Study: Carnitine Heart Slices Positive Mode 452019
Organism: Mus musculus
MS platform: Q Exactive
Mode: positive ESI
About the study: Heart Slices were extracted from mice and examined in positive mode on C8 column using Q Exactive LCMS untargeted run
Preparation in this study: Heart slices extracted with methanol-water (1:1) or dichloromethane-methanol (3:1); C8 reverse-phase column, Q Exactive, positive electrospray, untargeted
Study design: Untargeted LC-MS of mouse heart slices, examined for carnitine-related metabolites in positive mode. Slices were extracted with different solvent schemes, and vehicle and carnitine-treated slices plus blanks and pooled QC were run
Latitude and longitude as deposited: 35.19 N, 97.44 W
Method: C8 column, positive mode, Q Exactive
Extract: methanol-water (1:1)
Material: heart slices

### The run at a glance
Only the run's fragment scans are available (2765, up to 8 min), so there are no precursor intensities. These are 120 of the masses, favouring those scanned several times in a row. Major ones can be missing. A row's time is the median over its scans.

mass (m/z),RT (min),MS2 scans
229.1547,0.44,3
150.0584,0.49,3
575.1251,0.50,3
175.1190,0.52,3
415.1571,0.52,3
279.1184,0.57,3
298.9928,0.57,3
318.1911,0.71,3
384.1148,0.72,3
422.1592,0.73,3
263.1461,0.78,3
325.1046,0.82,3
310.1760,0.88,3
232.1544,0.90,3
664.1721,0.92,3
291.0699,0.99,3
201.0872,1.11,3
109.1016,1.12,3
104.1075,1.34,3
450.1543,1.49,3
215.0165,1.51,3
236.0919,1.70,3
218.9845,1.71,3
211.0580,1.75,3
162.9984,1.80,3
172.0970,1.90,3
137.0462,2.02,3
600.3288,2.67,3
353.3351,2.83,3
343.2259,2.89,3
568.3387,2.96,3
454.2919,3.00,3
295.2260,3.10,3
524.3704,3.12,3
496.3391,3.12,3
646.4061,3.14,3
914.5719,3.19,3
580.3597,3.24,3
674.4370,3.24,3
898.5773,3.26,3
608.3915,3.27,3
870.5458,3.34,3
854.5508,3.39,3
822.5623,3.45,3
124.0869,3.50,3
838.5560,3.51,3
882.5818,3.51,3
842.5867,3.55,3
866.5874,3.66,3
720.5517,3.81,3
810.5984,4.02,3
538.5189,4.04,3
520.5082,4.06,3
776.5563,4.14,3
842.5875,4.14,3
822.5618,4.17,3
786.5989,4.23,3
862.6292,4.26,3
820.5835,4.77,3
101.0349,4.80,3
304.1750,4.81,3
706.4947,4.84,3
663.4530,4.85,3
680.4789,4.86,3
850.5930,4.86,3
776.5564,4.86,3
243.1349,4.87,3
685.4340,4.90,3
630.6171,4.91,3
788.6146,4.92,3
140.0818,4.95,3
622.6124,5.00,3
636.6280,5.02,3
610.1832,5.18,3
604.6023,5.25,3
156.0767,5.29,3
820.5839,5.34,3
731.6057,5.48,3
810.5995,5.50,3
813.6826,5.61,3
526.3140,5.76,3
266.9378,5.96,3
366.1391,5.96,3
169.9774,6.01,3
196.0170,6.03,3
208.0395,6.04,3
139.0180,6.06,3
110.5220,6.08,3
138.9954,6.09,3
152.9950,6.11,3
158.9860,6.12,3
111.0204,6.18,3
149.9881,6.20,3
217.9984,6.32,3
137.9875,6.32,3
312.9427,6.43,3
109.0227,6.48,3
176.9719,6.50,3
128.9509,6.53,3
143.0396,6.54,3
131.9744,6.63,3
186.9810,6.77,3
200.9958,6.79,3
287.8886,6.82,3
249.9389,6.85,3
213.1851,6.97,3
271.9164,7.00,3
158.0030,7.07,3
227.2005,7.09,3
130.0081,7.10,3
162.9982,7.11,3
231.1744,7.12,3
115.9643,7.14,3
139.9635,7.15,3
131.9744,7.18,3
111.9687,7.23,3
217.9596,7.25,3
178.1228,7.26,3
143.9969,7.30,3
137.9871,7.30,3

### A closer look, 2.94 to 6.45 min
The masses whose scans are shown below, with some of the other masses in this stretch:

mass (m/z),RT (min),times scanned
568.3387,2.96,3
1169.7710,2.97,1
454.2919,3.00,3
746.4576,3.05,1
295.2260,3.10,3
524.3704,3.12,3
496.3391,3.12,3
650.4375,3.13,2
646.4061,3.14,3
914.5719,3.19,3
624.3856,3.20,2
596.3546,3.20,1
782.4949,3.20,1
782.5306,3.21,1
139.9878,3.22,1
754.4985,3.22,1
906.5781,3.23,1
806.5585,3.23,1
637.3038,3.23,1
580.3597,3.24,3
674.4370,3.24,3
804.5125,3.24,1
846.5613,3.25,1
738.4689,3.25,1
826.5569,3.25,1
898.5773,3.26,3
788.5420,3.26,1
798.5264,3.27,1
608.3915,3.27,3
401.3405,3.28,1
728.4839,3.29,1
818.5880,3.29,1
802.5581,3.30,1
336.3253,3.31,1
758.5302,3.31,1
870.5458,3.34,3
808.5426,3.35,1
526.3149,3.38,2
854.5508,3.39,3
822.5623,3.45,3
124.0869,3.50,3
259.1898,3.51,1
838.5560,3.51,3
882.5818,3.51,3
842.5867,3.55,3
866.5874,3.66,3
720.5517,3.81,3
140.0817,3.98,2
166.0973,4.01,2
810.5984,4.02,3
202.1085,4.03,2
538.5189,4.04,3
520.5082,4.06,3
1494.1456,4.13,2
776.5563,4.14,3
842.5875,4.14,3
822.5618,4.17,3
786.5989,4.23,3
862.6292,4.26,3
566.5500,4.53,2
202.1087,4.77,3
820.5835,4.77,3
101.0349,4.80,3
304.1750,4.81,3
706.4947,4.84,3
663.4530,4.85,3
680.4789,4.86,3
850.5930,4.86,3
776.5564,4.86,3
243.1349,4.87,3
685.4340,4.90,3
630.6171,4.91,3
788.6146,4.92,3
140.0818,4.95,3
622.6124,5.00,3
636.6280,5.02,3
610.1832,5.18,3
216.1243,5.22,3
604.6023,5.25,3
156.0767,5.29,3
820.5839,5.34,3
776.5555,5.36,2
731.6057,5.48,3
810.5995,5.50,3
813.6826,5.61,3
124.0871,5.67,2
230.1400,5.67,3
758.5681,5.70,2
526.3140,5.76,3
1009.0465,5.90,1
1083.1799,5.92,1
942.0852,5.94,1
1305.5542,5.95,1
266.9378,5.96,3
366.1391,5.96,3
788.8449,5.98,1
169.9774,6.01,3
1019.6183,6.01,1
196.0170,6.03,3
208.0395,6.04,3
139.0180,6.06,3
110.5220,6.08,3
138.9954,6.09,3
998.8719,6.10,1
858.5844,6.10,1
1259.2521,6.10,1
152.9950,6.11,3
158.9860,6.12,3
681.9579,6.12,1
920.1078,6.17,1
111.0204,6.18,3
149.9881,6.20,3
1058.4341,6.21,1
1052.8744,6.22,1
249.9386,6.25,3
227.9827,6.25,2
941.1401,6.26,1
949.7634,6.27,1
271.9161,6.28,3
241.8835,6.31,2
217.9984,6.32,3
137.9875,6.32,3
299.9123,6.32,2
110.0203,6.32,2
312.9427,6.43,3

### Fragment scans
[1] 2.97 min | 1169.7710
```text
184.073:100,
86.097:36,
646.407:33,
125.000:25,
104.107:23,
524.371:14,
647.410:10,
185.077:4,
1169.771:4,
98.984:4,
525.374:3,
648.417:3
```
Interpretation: Low-mass fragments fit 104.107 C5H14NO+, 86.097 C5H12N+. Possible markers: 104.107 (choline).

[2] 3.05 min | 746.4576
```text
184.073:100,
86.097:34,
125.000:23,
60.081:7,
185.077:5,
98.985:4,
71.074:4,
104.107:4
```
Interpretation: A weak lead: PC 30:4;O3, C38H68NO11P, [M+H]+. (p = 0.56).
Peak formulas, by exact mass:
- 60.081 C3H10N+
- 86.097 C5H12N+
- 125.000 C2H6O4P+

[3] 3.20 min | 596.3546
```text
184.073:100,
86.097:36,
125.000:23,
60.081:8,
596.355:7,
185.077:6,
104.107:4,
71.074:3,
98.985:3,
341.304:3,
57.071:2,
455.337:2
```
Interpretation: Likely the lipid PC 20:1;O2 (C28H54NO10P, [M+H]+). (p = 0.78).
Peak formulas, by exact mass:
- 60.081 C3H10N+
- 86.097 C5H12N+
- 125.000 C2H6O4P+
- 596.355 precursor

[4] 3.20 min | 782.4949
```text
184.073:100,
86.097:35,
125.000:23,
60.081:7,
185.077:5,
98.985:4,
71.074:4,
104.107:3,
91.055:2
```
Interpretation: Ion formula probably C42H73NO10P+. (p = 0.56).
Peak formulas, by exact mass:
- 60.081 C3H10N+
- 86.097 C5H12N+
- 98.985 H4O4P+
- 125.000 C2H6O4P+

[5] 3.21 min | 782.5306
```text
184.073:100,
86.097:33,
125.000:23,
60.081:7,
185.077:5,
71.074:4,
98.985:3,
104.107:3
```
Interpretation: Ion formula probably C43H77NO9P+.
Peak formulas, by exact mass:
- 60.081 C3H10N+
- 86.097 C5H12N+
- 125.000 C2H6O4P+

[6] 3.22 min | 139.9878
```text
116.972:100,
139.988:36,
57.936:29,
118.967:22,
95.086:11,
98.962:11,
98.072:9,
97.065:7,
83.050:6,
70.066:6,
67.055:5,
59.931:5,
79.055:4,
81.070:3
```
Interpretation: Reads as inorganic or metal-containing ion. (p = 0.80)

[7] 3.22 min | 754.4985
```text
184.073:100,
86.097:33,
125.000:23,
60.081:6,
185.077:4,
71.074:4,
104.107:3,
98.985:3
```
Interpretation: Low-mass fragments fit 86.097 C5H12N+, 60.081 C3H10N+.

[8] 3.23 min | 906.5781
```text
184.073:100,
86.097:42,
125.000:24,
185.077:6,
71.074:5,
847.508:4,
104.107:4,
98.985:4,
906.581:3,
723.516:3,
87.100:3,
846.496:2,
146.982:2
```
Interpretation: Ion formula probably C48H86NNaO11P+. Another ion of the same compound would help confirm this. (p = 0.67).
Peak formulas, by exact mass:
- 86.097 C5H12N+
- 104.107 C5H14NO+
- 847.508 C45H77NaO11P+ (loss of C3H9N)
- 906.581 precursor

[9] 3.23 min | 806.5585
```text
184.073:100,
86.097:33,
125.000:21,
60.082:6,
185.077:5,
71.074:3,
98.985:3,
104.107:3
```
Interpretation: A weak lead: PC 38:7, C46H78NO8P, [M+H]+. The selected precursor is its M+2 isotope peak. (p = 0.60)

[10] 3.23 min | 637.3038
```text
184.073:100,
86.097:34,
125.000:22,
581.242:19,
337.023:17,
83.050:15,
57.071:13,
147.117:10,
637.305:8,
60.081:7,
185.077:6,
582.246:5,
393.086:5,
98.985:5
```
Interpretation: Losses from the precursor: C4H8 to 581.242. Low-mass fragments fit 147.117 C11H15+, 86.097 C5H12N+, 83.050 C5H7O+, 60.081 C3H10N+, 57.071 C4H9+.

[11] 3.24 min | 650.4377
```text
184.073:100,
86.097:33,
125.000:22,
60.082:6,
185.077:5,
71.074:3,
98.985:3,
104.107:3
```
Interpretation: Likely the lipid PC 25:1;O (C33H65NO9P, [M]+). (p = 0.70).
Peak formulas, by exact mass:
- 60.082 C3H10N+
- 86.097 C5H12N+
- 125.000 C2H6O4P+

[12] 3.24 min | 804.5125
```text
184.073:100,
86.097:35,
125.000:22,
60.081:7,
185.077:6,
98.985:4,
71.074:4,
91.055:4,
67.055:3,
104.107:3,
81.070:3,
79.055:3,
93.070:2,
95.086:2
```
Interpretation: Ion formula probably C43H76NNaO9P+. (p = 0.79). Class: Glycerophospholipids. Another ion of the same compound would help confirm this.
Peak formulas, by exact mass:
- 60.081 C3H10N+
- 86.097 C5H12N+

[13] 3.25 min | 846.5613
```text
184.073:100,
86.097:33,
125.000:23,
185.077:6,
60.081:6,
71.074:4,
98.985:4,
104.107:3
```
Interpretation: A weak lead: PC 40:7;O2, C48H82NO10P, [M+H-H2O]+. (p = 0.67).
Peak formulas, by exact mass:
- 60.081 C3H10N+
- 86.097 C5H12N+
- 125.000 C2H6O4P+

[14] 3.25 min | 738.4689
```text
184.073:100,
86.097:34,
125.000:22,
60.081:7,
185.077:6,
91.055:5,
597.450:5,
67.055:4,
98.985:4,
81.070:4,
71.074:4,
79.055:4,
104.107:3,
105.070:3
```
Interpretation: Ion formula probably C40H69NO9P+. Another ion of the same compound would help confirm this. (p = 0.55).
Peak formulas, by exact mass:
- 60.081 C3H10N+
- 67.055 C5H7+
- 86.097 C5H12N+
- 91.055 C7H7+
- 125.000 C2H6O4P+

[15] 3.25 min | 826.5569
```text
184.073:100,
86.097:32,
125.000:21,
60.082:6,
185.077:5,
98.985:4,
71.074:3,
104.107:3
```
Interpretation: Low-mass fragments fit 86.097 C5H12N+, 60.082 C3H10N+.

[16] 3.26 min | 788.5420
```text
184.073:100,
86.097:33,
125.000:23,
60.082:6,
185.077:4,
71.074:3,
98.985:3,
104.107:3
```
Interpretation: Likely the lipid PS 36:2 (C42H78NO10P, [M+H]+). (p = 0.84).
Peak formulas, by exact mass:
- 60.082 C3H10N+
- 86.097 C5H12N+
- 125.000 C2H6O4P+

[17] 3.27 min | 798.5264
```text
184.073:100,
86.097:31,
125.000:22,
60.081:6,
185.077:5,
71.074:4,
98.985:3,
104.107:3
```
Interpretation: Low-mass fragments fit 86.097 C5H12N+, 60.081 C3H10N+.

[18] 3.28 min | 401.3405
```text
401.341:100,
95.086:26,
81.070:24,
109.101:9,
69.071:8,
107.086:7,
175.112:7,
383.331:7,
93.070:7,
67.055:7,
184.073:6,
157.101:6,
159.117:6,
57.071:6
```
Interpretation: Losses from the precursor: H2O to 383.331. Low-mass fragments fit 159.117 C12H15+, 157.101 C12H13+, 109.101 C8H13+, 107.086 C8H11+, 95.086 C7H11+, 93.070 C7H9+, 81.070 C6H9+, 69.071 C5H9+, 67.055 C5H7+, 57.071 C4H9+.

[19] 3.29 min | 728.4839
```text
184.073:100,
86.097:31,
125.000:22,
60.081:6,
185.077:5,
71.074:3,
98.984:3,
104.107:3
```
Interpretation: Low-mass fragments fit 86.097 C5H12N+, 60.081 C3H10N+.

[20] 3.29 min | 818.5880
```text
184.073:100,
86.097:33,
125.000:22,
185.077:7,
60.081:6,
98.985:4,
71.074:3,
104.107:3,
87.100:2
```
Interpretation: A weak lead: PC 36:2;O2, C44H84NO10P, [M+H]+. (p = 0.68).
Peak formulas, by exact mass:
- 60.081 C3H10N+
- 86.097 C5H12N+
- 125.000 C2H6O4P+

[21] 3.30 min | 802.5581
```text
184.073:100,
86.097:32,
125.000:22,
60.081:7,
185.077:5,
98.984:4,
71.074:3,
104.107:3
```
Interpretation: Low-mass fragments fit 86.097 C5H12N+, 60.081 C3H10N+.

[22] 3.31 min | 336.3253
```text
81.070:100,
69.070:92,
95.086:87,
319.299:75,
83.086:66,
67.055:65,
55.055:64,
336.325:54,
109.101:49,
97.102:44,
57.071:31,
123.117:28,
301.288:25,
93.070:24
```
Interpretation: A weak lead: FA 22:2 amide, C22H41NO, [M+H]+. (p = 0.61).
Peak formulas, by exact mass:
- 55.055 C4H7+
- 57.071 C4H9+
- 67.055 C5H7+
- 69.070 C5H9+
- 81.070 C6H9+
- 83.086 C6H11+
- 93.070 C7H9+
- 95.086 C7H11+
- 97.102 C7H13+
- 109.101 C8H13+
- 123.117 C9H15+
- 301.288 C22H37+ (loss of H2O + NH3)
- 336.325 precursor

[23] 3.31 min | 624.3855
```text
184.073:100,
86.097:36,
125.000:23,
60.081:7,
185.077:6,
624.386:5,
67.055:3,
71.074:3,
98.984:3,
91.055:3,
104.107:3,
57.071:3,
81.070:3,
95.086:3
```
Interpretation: A weak lead: PC 22:1;O2, C30H58NO10P, [M+H]+. (p = 0.86).
Peak formulas, by exact mass:
- 60.081 C3H10N+
- 86.097 C5H12N+
- 125.000 C2H6O4P+
- 624.386 precursor

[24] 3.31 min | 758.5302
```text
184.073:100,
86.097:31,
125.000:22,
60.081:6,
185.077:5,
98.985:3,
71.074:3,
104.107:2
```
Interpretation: Ion formula probably C41H77NO9P+. (p = 0.68).
Peak formulas, by exact mass:
- 60.081 C3H10N+
- 86.097 C5H12N+
- 125.000 C2H6O4P+

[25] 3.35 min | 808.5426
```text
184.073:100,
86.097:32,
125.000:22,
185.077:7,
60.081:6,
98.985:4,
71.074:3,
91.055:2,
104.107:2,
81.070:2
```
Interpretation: Ion formula probably C45H79NO9P+.
Peak formulas, by exact mass:
- 60.081 C3H10N+
- 86.097 C5H12N+
- 125.000 C2H6O4P+

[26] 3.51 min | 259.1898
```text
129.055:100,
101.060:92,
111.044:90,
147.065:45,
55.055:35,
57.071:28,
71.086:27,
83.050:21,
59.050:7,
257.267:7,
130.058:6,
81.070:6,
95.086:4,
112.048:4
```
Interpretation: Likely Mono(2-ethylhexyl) adipate, CCCCC(CC)COC(=O)CCCCC(=O)O or a close isomer (C14H26O4, [M+H]+). (p = 0.82). Class: Fatty Acyls.
Peak formulas, by exact mass:
- 55.055 C4H7+
- 57.071 C4H9+
- 59.050 C3H7O+
- 71.086 C5H11+ (loss of C9H16O4)
- 81.070 C6H9+ (loss of C8H18O4)
- 83.050 C5H7O+ (loss of C9H20O3)
- 95.086 C7H11+ (loss of C7H16O4)
- 101.060 C5H9O2+ (loss of C9H18O2)
- 111.044 C6H7O2+
- 129.055 C6H9O3+ (loss of C8H18O)
- 147.065 C6H11O4+ (loss of C8H16)
Candidates for C14H26O4 [M+H]+, with the chance of each:
- Mono(2-ethylhexyl) adipate, CCCCC(CC)COC(=O)CCCCC(=O)O, p=0.40
- Diisobutyl adipate, CC(C)COC(=O)CCCCC(=O)OCC(C)C, p=0.04
- not listed, p=0.56

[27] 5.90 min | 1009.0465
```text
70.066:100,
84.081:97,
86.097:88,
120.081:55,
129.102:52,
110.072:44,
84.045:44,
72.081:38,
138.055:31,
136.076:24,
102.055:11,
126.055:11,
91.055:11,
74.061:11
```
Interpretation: Low-mass fragments fit 120.081 C8H10N+, 110.072 C5H8N3+, 102.055 C4H8NO2+, 91.055 C7H7+, 86.097 C5H12N+, 84.081 C5H10N+, 84.045 C4H6NO+, 74.061 C3H8NO+, 72.081 C4H10N+, 70.066 C4H8N+. Possible markers: 120.081 (phenylalanine immonium), 110.072 (histidine immonium), 84.081 (lysine or pipecolate immonium).

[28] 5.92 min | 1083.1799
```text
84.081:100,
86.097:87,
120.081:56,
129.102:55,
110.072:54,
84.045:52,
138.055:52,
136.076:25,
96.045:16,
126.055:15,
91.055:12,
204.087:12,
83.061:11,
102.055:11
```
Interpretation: Low-mass fragments fit 120.081 C8H10N+, 110.072 C5H8N3+, 102.055 C4H8NO2+, 96.045 C5H6NO+, 91.055 C7H7+, 86.097 C5H12N+, 84.081 C5H10N+, 84.045 C4H6NO+, 83.061 C4H7N2+. Possible markers: 120.081 (phenylalanine immonium), 110.072 (histidine immonium), 84.081 (lysine or pipecolate immonium).

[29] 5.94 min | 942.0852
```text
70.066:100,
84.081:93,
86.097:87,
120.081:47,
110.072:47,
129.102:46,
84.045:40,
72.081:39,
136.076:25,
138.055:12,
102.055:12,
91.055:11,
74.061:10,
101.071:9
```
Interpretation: Low-mass fragments fit 120.081 C8H10N+, 110.072 C5H8N3+, 102.055 C4H8NO2+, 101.071 C4H9N2O+, 91.055 C7H7+, 86.097 C5H12N+, 84.081 C5H10N+, 84.045 C4H6NO+, 74.061 C3H8NO+, 72.081 C4H10N+, 70.066 C4H8N+. Possible markers: 120.081 (phenylalanine immonium), 110.072 (histidine immonium), 84.081 (lysine or pipecolate immonium).

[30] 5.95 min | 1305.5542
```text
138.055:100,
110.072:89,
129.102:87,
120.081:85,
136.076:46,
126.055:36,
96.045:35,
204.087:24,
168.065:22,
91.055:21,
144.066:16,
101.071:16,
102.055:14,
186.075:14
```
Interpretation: Low-mass fragments fit 144.066 C6H10NO3+, 120.081 C8H10N+, 110.072 C5H8N3+, 102.055 C4H8NO2+, 101.071 C4H9N2O+, 96.045 C5H6NO+, 91.055 C7H7+. Possible markers: 120.081 (phenylalanine immonium), 110.072 (histidine immonium), 91.055 (benzyl or tropylium).

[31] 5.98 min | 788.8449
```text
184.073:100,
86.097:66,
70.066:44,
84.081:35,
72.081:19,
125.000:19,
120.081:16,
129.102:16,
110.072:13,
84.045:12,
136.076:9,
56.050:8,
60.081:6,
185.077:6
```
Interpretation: Low-mass fragments fit 120.081 C8H10N+, 110.072 C5H8N3+, 86.097 C5H12N+, 84.081 C5H10N+, 84.045 C4H6NO+, 72.081 C4H10N+, 70.066 C4H8N+, 60.081 C3H10N+, 56.050 C3H6N+. Possible markers: 120.081 (phenylalanine immonium), 84.081 (lysine or pipecolate immonium), 70.066 (proline immonium).

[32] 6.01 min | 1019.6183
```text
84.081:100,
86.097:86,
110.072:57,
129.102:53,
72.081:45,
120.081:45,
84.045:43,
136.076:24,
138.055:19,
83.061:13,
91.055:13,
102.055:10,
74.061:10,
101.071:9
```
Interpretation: Low-mass fragments fit 120.081 C8H10N+, 110.072 C5H8N3+, 102.055 C4H8NO2+, 101.071 C4H9N2O+, 91.055 C7H7+, 86.097 C5H12N+, 84.081 C5H10N+, 84.045 C4H6NO+, 83.061 C4H7N2+, 74.061 C3H8NO+, 72.081 C4H10N+. Possible markers: 120.081 (phenylalanine immonium), 110.072 (histidine immonium), 86.097 (leucine or isoleucine immonium).

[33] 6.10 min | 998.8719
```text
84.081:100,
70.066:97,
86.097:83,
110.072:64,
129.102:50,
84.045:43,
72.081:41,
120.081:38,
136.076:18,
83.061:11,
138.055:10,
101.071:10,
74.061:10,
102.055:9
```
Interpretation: Low-mass fragments fit 120.081 C8H10N+, 110.072 C5H8N3+, 102.055 C4H8NO2+, 101.071 C4H9N2O+, 86.097 C5H12N+, 84.081 C5H10N+, 84.045 C4H6NO+, 83.061 C4H7N2+, 74.061 C3H8NO+, 72.081 C4H10N+, 70.066 C4H8N+. Possible markers: 120.081 (phenylalanine immonium), 110.072 (histidine immonium), 86.097 (leucine or isoleucine immonium).

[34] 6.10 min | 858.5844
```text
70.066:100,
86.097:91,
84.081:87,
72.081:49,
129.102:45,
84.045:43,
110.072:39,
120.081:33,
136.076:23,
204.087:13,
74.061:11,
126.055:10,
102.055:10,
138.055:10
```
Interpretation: Low-mass fragments fit 120.081 C8H10N+, 110.072 C5H8N3+, 102.055 C4H8NO2+, 86.097 C5H12N+, 84.081 C5H10N+, 84.045 C4H6NO+, 74.061 C3H8NO+, 72.081 C4H10N+, 70.066 C4H8N+. Possible markers: 120.081 (phenylalanine immonium), 110.072 (histidine immonium), 84.081 (lysine or pipecolate immonium).

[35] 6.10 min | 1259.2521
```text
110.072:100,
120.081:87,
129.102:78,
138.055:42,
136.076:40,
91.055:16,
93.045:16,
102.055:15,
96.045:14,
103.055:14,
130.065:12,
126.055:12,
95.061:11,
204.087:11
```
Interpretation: Low-mass fragments fit 130.065 C9H8N+, 120.081 C8H10N+, 110.072 C5H8N3+, 103.055 C8H7+, 102.055 C4H8NO2+, 96.045 C5H6NO+, 95.061 C5H7N2+, 93.045 C5H5N2+, 91.055 C7H7+. Possible markers: 120.081 (phenylalanine immonium), 110.072 (histidine immonium), 91.055 (benzyl or tropylium).

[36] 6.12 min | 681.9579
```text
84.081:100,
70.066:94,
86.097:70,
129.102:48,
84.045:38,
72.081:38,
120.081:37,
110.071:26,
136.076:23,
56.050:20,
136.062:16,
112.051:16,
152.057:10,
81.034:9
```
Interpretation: Low-mass fragments fit 120.081 C8H10N+, 112.051 C4H6N3O+, 110.071 C5H8N3+, 86.097 C5H12N+, 84.081 C5H10N+, 84.045 C4H6NO+, 81.034 C5H5O+, 72.081 C4H10N+, 70.066 C4H8N+, 56.050 C3H6N+. Possible markers: 120.081 (phenylalanine immonium), 110.071 (histidine immonium), 84.081 (lysine or pipecolate immonium).

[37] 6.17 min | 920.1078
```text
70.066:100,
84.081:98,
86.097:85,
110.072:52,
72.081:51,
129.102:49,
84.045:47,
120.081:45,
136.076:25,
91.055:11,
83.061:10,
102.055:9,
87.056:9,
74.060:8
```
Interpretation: Low-mass fragments fit 120.081 C8H10N+, 110.072 C5H8N3+, 102.055 C4H8NO2+, 91.055 C7H7+, 87.056 C3H7N2O+, 86.097 C5H12N+, 84.081 C5H10N+, 84.045 C4H6NO+, 83.061 C4H7N2+, 74.060 C3H8NO+, 72.081 C4H10N+, 70.066 C4H8N+. Possible markers: 120.081 (phenylalanine immonium), 110.072 (histidine immonium), 86.097 (leucine or isoleucine immonium).

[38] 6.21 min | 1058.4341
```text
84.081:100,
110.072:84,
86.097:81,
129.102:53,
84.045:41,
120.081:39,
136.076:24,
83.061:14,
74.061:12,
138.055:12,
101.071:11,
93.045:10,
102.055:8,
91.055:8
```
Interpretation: Low-mass fragments fit 120.081 C8H10N+, 110.072 C5H8N3+, 102.055 C4H8NO2+, 101.071 C4H9N2O+, 93.045 C5H5N2+, 91.055 C7H7+, 86.097 C5H12N+, 84.081 C5H10N+, 84.045 C4H6NO+, 83.061 C4H7N2+, 74.061 C3H8NO+. Possible markers: 120.081 (phenylalanine immonium), 110.072 (histidine immonium), 86.097 (leucine or isoleucine immonium).

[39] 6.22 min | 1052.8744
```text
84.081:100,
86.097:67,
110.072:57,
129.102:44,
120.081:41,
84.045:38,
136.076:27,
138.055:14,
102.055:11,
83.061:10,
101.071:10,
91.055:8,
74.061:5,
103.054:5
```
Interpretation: Low-mass fragments fit 120.081 C8H10N+, 110.072 C5H8N3+, 102.055 C4H8NO2+, 101.071 C4H9N2O+, 91.055 C7H7+, 86.097 C5H12N+, 84.081 C5H10N+, 84.045 C4H6NO+, 83.061 C4H7N2+. Possible markers: 120.081 (phenylalanine immonium), 110.072 (histidine immonium), 86.097 (leucine or isoleucine immonium).

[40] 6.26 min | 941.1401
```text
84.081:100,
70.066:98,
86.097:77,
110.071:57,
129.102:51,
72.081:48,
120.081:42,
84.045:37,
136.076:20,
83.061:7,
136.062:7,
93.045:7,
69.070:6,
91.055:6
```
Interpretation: Low-mass fragments fit 136.062 C5H6N5+, 120.081 C8H10N+, 110.071 C5H8N3+, 93.045 C5H5N2+, 91.055 C7H7+, 86.097 C5H12N+, 84.081 C5H10N+, 84.045 C4H6NO+, 83.061 C4H7N2+, 72.081 C4H10N+, 70.066 C4H8N+, 69.070 C5H9+. Possible markers: 120.081 (phenylalanine immonium), 110.071 (histidine immonium), 86.097 (leucine or isoleucine immonium).

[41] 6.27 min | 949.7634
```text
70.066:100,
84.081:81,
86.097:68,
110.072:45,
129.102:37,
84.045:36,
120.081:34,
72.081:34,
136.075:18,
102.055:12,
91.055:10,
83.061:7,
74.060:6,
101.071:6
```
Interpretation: Low-mass fragments fit 120.081 C8H10N+, 110.072 C5H8N3+, 102.055 C4H8NO2+, 101.071 C4H9N2O+, 91.055 C7H7+, 86.097 C5H12N+, 84.081 C5H10N+, 84.045 C4H6NO+, 83.061 C4H7N2+, 74.060 C3H8NO+, 72.081 C4H10N+, 70.066 C4H8N+. Possible markers: 120.081 (phenylalanine immonium), 110.072 (histidine immonium), 86.097 (leucine or isoleucine immonium).

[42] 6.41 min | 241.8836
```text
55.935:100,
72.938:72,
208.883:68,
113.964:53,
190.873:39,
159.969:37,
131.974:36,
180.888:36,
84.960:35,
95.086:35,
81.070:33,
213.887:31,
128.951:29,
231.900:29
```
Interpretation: Reads as inorganic or metal-containing ion. (p = 0.80)

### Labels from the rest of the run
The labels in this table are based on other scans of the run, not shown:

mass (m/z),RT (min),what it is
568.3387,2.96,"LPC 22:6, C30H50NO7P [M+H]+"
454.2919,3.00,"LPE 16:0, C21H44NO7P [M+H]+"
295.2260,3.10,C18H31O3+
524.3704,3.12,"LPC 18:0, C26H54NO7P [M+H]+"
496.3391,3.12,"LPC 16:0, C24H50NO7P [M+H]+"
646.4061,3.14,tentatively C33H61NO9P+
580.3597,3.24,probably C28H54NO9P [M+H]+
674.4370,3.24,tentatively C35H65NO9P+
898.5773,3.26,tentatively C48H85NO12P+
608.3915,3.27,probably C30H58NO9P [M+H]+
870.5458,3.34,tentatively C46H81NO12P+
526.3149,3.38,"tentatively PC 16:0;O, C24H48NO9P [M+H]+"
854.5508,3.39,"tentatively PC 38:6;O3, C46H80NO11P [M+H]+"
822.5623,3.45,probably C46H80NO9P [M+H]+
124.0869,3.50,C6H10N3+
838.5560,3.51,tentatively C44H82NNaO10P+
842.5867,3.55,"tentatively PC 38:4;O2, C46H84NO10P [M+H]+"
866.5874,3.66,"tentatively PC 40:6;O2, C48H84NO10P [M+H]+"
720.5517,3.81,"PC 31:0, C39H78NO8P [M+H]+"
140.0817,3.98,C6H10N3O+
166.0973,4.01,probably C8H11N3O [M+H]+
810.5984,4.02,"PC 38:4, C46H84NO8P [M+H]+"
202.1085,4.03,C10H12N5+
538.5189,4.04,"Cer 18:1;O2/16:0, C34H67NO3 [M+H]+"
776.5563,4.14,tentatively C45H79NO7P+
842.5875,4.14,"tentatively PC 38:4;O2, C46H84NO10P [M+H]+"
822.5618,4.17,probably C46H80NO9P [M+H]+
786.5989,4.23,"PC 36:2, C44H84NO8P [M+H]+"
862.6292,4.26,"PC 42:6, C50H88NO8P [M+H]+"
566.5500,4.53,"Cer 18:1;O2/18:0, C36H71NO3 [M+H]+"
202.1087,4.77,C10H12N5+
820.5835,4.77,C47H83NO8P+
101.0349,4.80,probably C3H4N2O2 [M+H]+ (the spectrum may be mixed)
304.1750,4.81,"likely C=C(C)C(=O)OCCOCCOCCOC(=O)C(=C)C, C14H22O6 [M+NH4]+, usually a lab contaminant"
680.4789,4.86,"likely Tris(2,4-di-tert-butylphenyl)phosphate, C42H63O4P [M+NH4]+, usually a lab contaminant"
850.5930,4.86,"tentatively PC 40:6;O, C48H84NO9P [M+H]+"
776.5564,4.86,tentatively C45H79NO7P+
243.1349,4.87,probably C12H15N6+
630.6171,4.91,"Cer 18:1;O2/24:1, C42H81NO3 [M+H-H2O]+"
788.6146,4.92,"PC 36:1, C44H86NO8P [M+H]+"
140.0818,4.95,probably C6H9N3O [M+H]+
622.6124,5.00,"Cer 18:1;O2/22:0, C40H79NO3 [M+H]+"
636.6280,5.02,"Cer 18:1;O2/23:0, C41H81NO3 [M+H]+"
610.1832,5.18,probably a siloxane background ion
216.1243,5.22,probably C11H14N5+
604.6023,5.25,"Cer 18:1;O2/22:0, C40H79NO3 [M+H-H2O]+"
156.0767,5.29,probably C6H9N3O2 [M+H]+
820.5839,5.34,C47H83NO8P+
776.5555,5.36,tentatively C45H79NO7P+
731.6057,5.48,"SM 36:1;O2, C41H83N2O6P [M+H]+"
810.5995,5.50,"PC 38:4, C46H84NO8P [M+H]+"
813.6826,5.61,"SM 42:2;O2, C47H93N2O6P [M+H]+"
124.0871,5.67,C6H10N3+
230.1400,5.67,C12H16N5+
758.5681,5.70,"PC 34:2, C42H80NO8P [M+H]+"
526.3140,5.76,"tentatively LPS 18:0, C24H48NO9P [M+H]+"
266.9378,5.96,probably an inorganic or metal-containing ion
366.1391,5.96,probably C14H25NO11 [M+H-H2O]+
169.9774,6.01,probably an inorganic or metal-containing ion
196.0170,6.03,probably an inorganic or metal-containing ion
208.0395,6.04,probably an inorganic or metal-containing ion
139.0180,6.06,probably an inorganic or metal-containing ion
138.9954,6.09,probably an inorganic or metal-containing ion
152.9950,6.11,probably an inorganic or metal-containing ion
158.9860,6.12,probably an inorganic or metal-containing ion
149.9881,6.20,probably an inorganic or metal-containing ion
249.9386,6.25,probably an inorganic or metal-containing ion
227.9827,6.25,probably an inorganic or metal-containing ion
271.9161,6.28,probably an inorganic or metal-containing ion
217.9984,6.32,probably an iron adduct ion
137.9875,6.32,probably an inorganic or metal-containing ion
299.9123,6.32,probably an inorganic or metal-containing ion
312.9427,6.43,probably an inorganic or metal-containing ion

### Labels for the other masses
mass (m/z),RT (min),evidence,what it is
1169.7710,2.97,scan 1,not assigned
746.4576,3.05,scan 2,"tentatively PC 30:4;O3, C38H68NO11P [M+H]+"
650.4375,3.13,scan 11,"likely PC 25:1;O, C33H65NO9P [M]+"
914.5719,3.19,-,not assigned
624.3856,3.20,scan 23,"tentatively PC 22:1;O2, C30H58NO10P [M+H]+"
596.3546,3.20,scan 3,"likely PC 20:1;O2, C28H54NO10P [M+H]+"
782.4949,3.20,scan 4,tentatively C42H73NO10P+
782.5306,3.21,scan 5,tentatively C43H77NO9P+
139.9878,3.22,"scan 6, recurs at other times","probably an inorganic or metal-containing ion (perhaps background, or a peak's tail)"
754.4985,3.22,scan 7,not assigned
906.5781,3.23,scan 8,tentatively C48H86NNaO11P+
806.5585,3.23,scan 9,perhaps an isotope peak of C46H79NO8P+
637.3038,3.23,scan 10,not assigned
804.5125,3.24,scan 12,tentatively C43H76NNaO9P+
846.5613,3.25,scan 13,"tentatively PC 40:7;O2, C48H82NO10P [M+H-H2O]+"
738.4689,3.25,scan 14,tentatively C40H69NO9P+
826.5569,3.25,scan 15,not assigned
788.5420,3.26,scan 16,"likely PS 36:2, C42H78NO10P [M+H]+"
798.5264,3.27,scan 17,not assigned
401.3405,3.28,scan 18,not assigned
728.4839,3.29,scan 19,not assigned
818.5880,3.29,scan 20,"tentatively PC 36:2;O2, C44H84NO10P [M+H]+"
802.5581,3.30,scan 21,not assigned
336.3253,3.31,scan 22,"tentatively FA 22:2 amide, C22H41NO [M+H]+, usually a lab contaminant"
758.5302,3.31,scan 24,tentatively C41H77NO9P+
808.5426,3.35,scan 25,tentatively C45H79NO9P+
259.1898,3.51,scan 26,"likely Mono(2-ethylhexyl) adipate or an isomer, C14H26O4 [M+H]+, usually a lab contaminant"
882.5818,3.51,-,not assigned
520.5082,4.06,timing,probably [M+H-H2O]+ of the molecule that gives 538.5189 (Cer 18:1;O2/16:0)
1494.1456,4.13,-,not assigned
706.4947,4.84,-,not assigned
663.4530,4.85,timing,"probably [M+H]+ of the molecule that gives 680.4789 (likely Tris(2,4-di-tert-butylphenyl)phosphate), usually a lab contaminant"
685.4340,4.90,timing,"probably [M+Na]+ of the molecule that gives 680.4789 (likely Tris(2,4-di-tert-butylphenyl)phosphate), usually a lab contaminant"
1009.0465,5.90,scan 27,not assigned
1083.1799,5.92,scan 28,not assigned
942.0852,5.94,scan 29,not assigned
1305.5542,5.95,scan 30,not assigned
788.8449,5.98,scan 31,not assigned
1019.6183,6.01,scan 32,not assigned
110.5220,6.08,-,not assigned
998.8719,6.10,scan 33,not assigned
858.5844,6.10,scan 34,not assigned
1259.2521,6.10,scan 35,not assigned
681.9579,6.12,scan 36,not assigned
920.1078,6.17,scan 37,not assigned
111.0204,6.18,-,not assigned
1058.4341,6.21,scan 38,not assigned
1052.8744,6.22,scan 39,not assigned
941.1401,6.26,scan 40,not assigned
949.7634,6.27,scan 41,not assigned
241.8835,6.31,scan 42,probably an inorganic or metal-containing ion
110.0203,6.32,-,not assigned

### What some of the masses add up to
- At 4.04 min, 2 masses probably come from one molecule, Cer 18:1;O2/16:0 (C34H67NO3): 538.5189 [M+H]+ and 520.5082 [M+H-H2O]+.
- At 4.86 min, 3 masses probably come from one molecule, likely Tris(2,4-di-tert-butylphenyl)phosphate (C42H63O4P), usually a lab contaminant: 680.4789 [M+NH4]+, 663.4530 [M+H]+ and 685.4340 [M+Na]+.